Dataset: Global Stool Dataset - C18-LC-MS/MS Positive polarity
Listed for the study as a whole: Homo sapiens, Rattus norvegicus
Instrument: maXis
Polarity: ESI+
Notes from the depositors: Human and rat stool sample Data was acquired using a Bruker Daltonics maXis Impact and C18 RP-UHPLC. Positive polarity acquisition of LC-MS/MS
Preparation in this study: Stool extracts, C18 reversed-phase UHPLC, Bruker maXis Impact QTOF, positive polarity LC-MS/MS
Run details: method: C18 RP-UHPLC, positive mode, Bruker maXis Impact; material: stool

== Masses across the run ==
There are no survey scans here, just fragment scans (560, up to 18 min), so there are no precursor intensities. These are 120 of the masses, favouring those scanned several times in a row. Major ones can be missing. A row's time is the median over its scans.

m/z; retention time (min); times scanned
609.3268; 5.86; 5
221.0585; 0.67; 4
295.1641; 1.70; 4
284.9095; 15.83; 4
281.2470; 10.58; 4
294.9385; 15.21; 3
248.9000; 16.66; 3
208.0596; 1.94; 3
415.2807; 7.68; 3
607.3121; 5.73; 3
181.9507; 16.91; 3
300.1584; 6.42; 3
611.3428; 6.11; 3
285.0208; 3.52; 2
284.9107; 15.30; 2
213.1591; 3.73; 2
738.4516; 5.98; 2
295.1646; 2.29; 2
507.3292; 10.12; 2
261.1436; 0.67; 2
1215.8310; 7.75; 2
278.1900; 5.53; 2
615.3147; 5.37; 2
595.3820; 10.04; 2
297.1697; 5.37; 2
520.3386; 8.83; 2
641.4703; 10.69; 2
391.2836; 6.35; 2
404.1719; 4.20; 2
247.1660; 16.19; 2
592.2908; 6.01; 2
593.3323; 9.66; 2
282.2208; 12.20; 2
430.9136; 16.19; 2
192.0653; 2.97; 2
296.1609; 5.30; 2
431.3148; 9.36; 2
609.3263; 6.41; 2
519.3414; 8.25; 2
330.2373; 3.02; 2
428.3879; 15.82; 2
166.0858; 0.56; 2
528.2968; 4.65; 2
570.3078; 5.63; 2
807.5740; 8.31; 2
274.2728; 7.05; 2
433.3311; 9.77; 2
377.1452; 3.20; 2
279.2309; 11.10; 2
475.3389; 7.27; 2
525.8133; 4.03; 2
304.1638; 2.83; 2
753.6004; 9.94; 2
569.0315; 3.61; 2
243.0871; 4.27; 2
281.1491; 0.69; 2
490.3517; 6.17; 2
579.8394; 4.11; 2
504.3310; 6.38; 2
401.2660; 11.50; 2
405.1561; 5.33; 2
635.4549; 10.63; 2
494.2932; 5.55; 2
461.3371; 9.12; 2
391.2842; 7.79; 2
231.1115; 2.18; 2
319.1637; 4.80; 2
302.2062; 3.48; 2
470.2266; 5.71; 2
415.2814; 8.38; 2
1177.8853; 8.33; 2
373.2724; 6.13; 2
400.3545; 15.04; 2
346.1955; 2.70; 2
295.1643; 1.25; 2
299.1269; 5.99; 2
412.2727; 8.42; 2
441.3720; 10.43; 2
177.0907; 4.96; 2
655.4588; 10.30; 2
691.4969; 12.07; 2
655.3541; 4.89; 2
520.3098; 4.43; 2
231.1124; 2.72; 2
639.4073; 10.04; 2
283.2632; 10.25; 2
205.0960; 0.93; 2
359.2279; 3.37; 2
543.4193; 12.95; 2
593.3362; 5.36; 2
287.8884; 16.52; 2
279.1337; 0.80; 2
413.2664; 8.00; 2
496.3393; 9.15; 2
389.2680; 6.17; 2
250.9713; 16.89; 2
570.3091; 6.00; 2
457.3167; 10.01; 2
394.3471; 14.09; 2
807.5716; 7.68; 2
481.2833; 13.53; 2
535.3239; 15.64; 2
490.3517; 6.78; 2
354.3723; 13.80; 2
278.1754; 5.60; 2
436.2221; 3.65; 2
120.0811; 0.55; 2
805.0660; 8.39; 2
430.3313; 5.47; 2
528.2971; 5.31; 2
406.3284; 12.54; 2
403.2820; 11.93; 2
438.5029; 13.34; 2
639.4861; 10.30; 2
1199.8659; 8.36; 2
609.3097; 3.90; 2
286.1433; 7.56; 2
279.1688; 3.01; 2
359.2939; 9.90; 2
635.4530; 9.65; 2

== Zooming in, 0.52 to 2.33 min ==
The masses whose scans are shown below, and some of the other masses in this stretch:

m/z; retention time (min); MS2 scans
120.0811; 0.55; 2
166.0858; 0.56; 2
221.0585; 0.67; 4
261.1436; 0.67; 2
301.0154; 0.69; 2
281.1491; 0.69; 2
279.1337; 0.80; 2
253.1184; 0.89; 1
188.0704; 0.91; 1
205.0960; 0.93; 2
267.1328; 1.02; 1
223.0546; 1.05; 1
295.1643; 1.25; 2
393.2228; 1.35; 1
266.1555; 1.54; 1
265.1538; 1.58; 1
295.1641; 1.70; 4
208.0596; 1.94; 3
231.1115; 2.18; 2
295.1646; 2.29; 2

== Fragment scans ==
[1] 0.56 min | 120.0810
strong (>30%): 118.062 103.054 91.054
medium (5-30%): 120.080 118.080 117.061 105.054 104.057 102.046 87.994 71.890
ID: The ion is C8H10N+. A better scan would help confirm this.
Peak assignments: 120.080 precursor | 103.054 C8H7+ loss of NH3 | 102.046 C8H6+• | 91.054 C7H7+ loss of CH3N

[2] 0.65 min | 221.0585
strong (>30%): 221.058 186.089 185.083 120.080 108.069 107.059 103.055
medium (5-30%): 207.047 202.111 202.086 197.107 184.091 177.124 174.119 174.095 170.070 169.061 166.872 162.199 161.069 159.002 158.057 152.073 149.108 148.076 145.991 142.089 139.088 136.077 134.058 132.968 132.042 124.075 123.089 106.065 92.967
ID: Best ion formula, uncertain: C10H10ClN4+. A better scan would help confirm this.

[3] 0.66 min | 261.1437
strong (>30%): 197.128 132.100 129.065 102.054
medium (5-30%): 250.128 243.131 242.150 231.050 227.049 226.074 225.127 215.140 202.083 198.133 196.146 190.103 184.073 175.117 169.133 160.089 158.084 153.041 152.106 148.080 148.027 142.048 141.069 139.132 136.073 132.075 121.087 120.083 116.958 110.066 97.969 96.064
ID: Best ion formula, uncertain: C11H21N2O5+. Likely class: Carboxylic acids and derivatives.
Peak assignments: 197.128 C10H17N2O2+ loss of CH2O2 + H2O | 169.133 C9H17N2O+ loss of C2H4O4 | 158.084 C10H10N2+• | 152.106 C9H14NO+ | 132.100 C6H14NO2+ | 129.065 C5H9N2O2+ | 121.087 C8H11N+• | 102.054 C4H8NO2+

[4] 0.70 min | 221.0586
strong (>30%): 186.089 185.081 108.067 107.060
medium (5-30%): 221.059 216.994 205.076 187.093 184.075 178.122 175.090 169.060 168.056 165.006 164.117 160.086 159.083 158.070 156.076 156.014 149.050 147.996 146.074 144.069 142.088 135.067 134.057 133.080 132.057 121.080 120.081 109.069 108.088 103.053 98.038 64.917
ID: Likely formula C10H9ClN4 ([M+H]+, ion C10H10ClN4+).
Peak assignments: 221.059 precursor | 186.089 C10H10N4+• | 185.081 C10H9N4+ loss of HCl | 160.086 C9H10N3+ loss of CClN | 158.070 C9H8N3+ loss of CH2ClN | 135.067 C6H7N4+ loss of C4H3Cl | 120.081 C8H10N+ | 108.067 C6H8N2+• | 107.060 C6H7N2+ | 103.053 C8H7+
Possible structures for C10H9ClN4 [M+H]+ (probability): 4-N-(6-chloropyridazin-3-yl)benzene-1,4-diamine, Nc1ccc(Nc2ccc(Cl)nn2)cc1 (0.22) | something else (0.78)

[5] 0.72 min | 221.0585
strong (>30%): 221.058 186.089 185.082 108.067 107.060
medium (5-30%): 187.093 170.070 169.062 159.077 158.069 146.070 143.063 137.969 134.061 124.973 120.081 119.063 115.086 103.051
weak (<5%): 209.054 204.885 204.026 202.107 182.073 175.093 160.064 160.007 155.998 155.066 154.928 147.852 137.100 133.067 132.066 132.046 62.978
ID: Best ion formula, uncertain: C10H10ClN4+. A better scan would help confirm this.
Peak assignments: 221.058 precursor | 186.089 C10H10N4+• | 185.082 C10H9N4+ loss of HCl | 170.070 C10H8N3+ loss of H2ClN | 169.062 C10H7N3+• | 146.070 C8H8N3+ loss of C2H2ClN | 120.081 C8H10N+ | 108.067 C6H8N2+• | 107.060 C6H7N2+

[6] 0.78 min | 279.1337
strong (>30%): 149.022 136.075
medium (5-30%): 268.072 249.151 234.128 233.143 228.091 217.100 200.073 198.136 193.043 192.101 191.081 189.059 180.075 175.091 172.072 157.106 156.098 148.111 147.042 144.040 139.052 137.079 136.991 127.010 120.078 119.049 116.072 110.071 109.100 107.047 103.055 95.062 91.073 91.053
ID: Likely formula C14H18N2O4 ([M+H]+, ion C14H19N2O4+). Likely class: Carboxylic acids and derivatives. A better scan would help confirm this.
Peak assignments: 192.101 C11H14NO2+ loss of C3H5NO2 | 191.081 C10H11N2O2+ loss of C4H8O2 | 148.111 C10H14N+ | 136.075 C8H10NO+ | 119.049 C8H7O+ | 109.100 C8H13+ | 103.055 C8H7+

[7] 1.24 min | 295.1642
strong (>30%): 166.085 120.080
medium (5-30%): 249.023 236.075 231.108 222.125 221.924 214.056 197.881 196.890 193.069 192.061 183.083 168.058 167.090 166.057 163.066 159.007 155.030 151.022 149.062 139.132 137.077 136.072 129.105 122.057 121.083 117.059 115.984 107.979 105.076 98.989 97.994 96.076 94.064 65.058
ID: Likely formula C15H22N2O4 ([M+H]+, ion C15H23N2O4+).
Peak assignments: 222.125 C13H18O3+• | 166.085 C9H12NO2+ | 120.080 C8H10N+ | 94.064 C6H8N+

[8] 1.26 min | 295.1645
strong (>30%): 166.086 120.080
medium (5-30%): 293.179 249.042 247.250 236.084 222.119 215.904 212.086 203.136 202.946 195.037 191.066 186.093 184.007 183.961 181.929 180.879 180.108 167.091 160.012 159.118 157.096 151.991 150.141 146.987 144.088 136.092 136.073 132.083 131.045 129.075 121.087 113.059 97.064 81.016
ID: Likely formula C15H22N2O4 ([M+H]+, ion C15H23N2O4+).
Peak assignments: 166.086 C9H12NO2+ | 157.096 C7H13N2O2+ | 131.045 C4H7N2O3+ | 120.080 C8H10N+ | 113.059 C6H9O2+ | 97.064 C6H9O+

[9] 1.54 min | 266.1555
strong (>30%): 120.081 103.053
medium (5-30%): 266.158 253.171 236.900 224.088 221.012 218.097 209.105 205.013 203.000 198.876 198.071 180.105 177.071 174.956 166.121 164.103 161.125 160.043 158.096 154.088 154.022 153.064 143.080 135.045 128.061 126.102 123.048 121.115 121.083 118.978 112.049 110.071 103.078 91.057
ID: Low-mass fragments fit 158.096 C11H12N+, 120.081 C8H10N+. Tentative formulas, best first: C15H24NOS+, score 0.11. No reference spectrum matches.

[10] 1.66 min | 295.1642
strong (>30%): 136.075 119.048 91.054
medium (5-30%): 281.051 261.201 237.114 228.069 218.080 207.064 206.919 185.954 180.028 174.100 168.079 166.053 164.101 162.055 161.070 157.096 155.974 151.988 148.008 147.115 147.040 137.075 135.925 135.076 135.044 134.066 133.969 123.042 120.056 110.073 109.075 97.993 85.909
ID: Likely formula C15H22N2O4 ([M+H]+, ion C15H23N2O4+). Likely class: Carboxylic acids and derivatives.
Peak assignments: 218.080 C12H12NO3+ | 207.064 C11H11O4+ loss of C4H12N2 | 180.028 C8H6NO4+ | 162.055 C9H8NO2+ | 161.070 C9H9N2O+ | 157.096 C7H13N2O2+ | 147.040 C4H7N2O4+ | 136.075 C8H10NO+ | 135.076 C4H11N2O3+ | 135.044 C8H7O2+ | 120.056 C8H8O+• | 119.048 C8H7O+ | 109.075 C6H9N2+ | 91.054 C7H7+
Possible structures for C15H22N2O4 [M+H]+ (probability): 3-(4-hydroxyphenyl)-2-(pentylcarbamoylamino)propanoic acid, CCCCCNC(=O)NC(Cc1ccc(O)cc1)C(=O)O (0.15) | CCC(CC)NC(=O)NC(Cc1ccc(O)cc1)C(=O)O (0.04) | CCCC(C)NC(=O)NC(Cc1ccc(O)cc1)C(=O)O (0.03) | CC(C)CCNC(=O)NC(Cc1ccc(O)cc1)C(=O)O (0.03) | something else (0.75)

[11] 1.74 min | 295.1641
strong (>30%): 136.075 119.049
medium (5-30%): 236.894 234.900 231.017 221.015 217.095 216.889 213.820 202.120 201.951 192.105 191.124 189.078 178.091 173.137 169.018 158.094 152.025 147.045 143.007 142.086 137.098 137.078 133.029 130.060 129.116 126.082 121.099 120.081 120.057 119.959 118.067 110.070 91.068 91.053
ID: Tentatively Ile-Tyr, CCC(C)C(N)C(=O)NC(Cc1ccc(O)cc1)C(=O)O or a related isomer (C15H22N2O4, [M+H]+). Likely class: Carboxylic acids and derivatives.
Peak assignments: 217.095 C12H13N2O2+ | 142.086 C7H12NO2+ | 136.075 C8H10NO+ | 133.029 C8H5O2+ | 120.081 C8H10N+ | 119.049 C8H7O+ | 91.053 C7H7+

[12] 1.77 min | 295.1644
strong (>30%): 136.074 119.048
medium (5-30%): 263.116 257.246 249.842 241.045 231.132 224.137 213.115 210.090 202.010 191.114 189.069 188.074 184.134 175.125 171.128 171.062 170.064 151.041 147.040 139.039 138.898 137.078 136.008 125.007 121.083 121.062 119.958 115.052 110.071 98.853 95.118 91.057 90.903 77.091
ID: Tentatively H-Leu-Tyr-OH, CC(C)CC(N)C(=O)NC(Cc1ccc(O)cc1)C(=O)O or a related isomer (C15H22N2O4, [M+H]+). Likely class: Carboxylic acids and derivatives.
Peak assignments: 231.132 C10H19N2O4+ loss of C5H4 | 210.090 C14H12NO+ | 147.040 C4H7N2O4+ | 139.039 C7H7O3+ | 136.074 C8H10NO+ | 119.048 C8H7O+

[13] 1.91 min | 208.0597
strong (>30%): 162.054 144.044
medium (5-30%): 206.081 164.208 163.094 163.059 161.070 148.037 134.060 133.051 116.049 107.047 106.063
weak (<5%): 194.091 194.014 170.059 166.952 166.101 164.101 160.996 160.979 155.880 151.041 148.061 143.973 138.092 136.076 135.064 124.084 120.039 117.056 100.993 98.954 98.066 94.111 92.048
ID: Best ion formula, uncertain: C10H10NO4+. A better scan would help confirm this.
Peak assignments: 162.054 C9H8NO2+ loss of CH2O2 | 144.044 C9H6NO+ loss of CH2O2 + H2O | 134.060 C8H8NO+ loss of C2H2O3 | 116.049 C8H6N+ loss of C2H4O4 | 92.048 C6H6N+

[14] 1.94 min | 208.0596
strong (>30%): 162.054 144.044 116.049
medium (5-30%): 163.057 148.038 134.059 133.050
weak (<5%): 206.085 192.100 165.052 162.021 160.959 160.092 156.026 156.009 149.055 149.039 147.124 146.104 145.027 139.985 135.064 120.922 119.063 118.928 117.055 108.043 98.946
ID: Best ion formula, uncertain: C10H10NO4+. A better scan would help confirm this.
Peak assignments: 162.054 C9H8NO2+ loss of CH2O2 | 144.044 C9H6NO+ loss of CH2O2 + H2O | 134.059 C8H8NO+ loss of C2H2O3 | 116.049 C8H6N+ loss of C2H4O4

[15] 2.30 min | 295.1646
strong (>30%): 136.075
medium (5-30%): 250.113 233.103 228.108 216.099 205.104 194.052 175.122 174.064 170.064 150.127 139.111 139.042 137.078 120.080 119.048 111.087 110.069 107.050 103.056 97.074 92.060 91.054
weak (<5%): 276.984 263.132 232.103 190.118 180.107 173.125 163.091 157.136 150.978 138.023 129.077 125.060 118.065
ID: [M+H]+ of C15H22N2O4; probably H-Tyr-Leu-OH, CC(C)CC(NC(=O)C(N)Cc1ccc(O)cc1)C(=O)O or a near isomer. Likely class: Carboxylic acids and derivatives.
Peak assignments: 175.122 C11H15N2+ | 150.127 C10H16N+ | 139.111 C9H15O+ | 136.075 C8H10NO+ | 125.060 C7H9O2+ | 120.080 C8H10N+ | 119.048 C8H7O+ | 118.065 C8H8N+ | 91.054 C7H7+
Possible structures for C15H22N2O4 [M+H]+ (probability): H-Tyr-Leu-OH, CC(C)CC(NC(=O)C(N)Cc1ccc(O)cc1)C(=O)O (0.10) | H-Tyr-Ile-OH, CCC(C)C(NC(=O)C(N)Cc1ccc(O)cc1)C(=O)O (0.06) | something else (0.84)

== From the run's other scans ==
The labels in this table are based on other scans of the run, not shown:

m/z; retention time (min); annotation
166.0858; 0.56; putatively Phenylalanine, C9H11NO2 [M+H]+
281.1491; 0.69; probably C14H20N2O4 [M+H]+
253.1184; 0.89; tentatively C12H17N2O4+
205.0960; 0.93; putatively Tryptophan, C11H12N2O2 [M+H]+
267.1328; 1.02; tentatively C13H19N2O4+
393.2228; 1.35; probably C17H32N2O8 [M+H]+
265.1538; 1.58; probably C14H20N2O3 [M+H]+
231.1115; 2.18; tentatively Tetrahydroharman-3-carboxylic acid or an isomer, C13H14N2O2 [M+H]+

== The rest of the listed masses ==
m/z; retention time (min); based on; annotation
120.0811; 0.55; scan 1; probably C8H10N+
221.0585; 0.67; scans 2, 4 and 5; probably C10H9ClN4 [M+H]+
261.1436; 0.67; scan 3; tentatively C11H21N2O5+
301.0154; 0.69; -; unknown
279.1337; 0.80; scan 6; probably C14H18N2O4 [M+H]+
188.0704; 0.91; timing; probably [M+H-NH3]+ of the molecule that gives 205.0960 (putatively Tryptophan)
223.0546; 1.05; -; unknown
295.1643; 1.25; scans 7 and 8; probably C15H22N2O4 [M+H]+
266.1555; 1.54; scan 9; unknown
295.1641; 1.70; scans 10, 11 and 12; tentatively Ile-Tyr or an isomer, C15H22N2O4 [M+H]+
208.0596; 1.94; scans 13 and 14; tentatively C10H10NO4+
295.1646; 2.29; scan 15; likely H-Tyr-Leu-OH or an isomer, C15H22N2O4 [M+H]+

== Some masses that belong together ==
- At 0.93 min, 2 masses probably come from one molecule, putatively Tryptophan (C11H12N2O2): 205.0960 [M+H]+ and 188.0704 [M+H-NH3]+.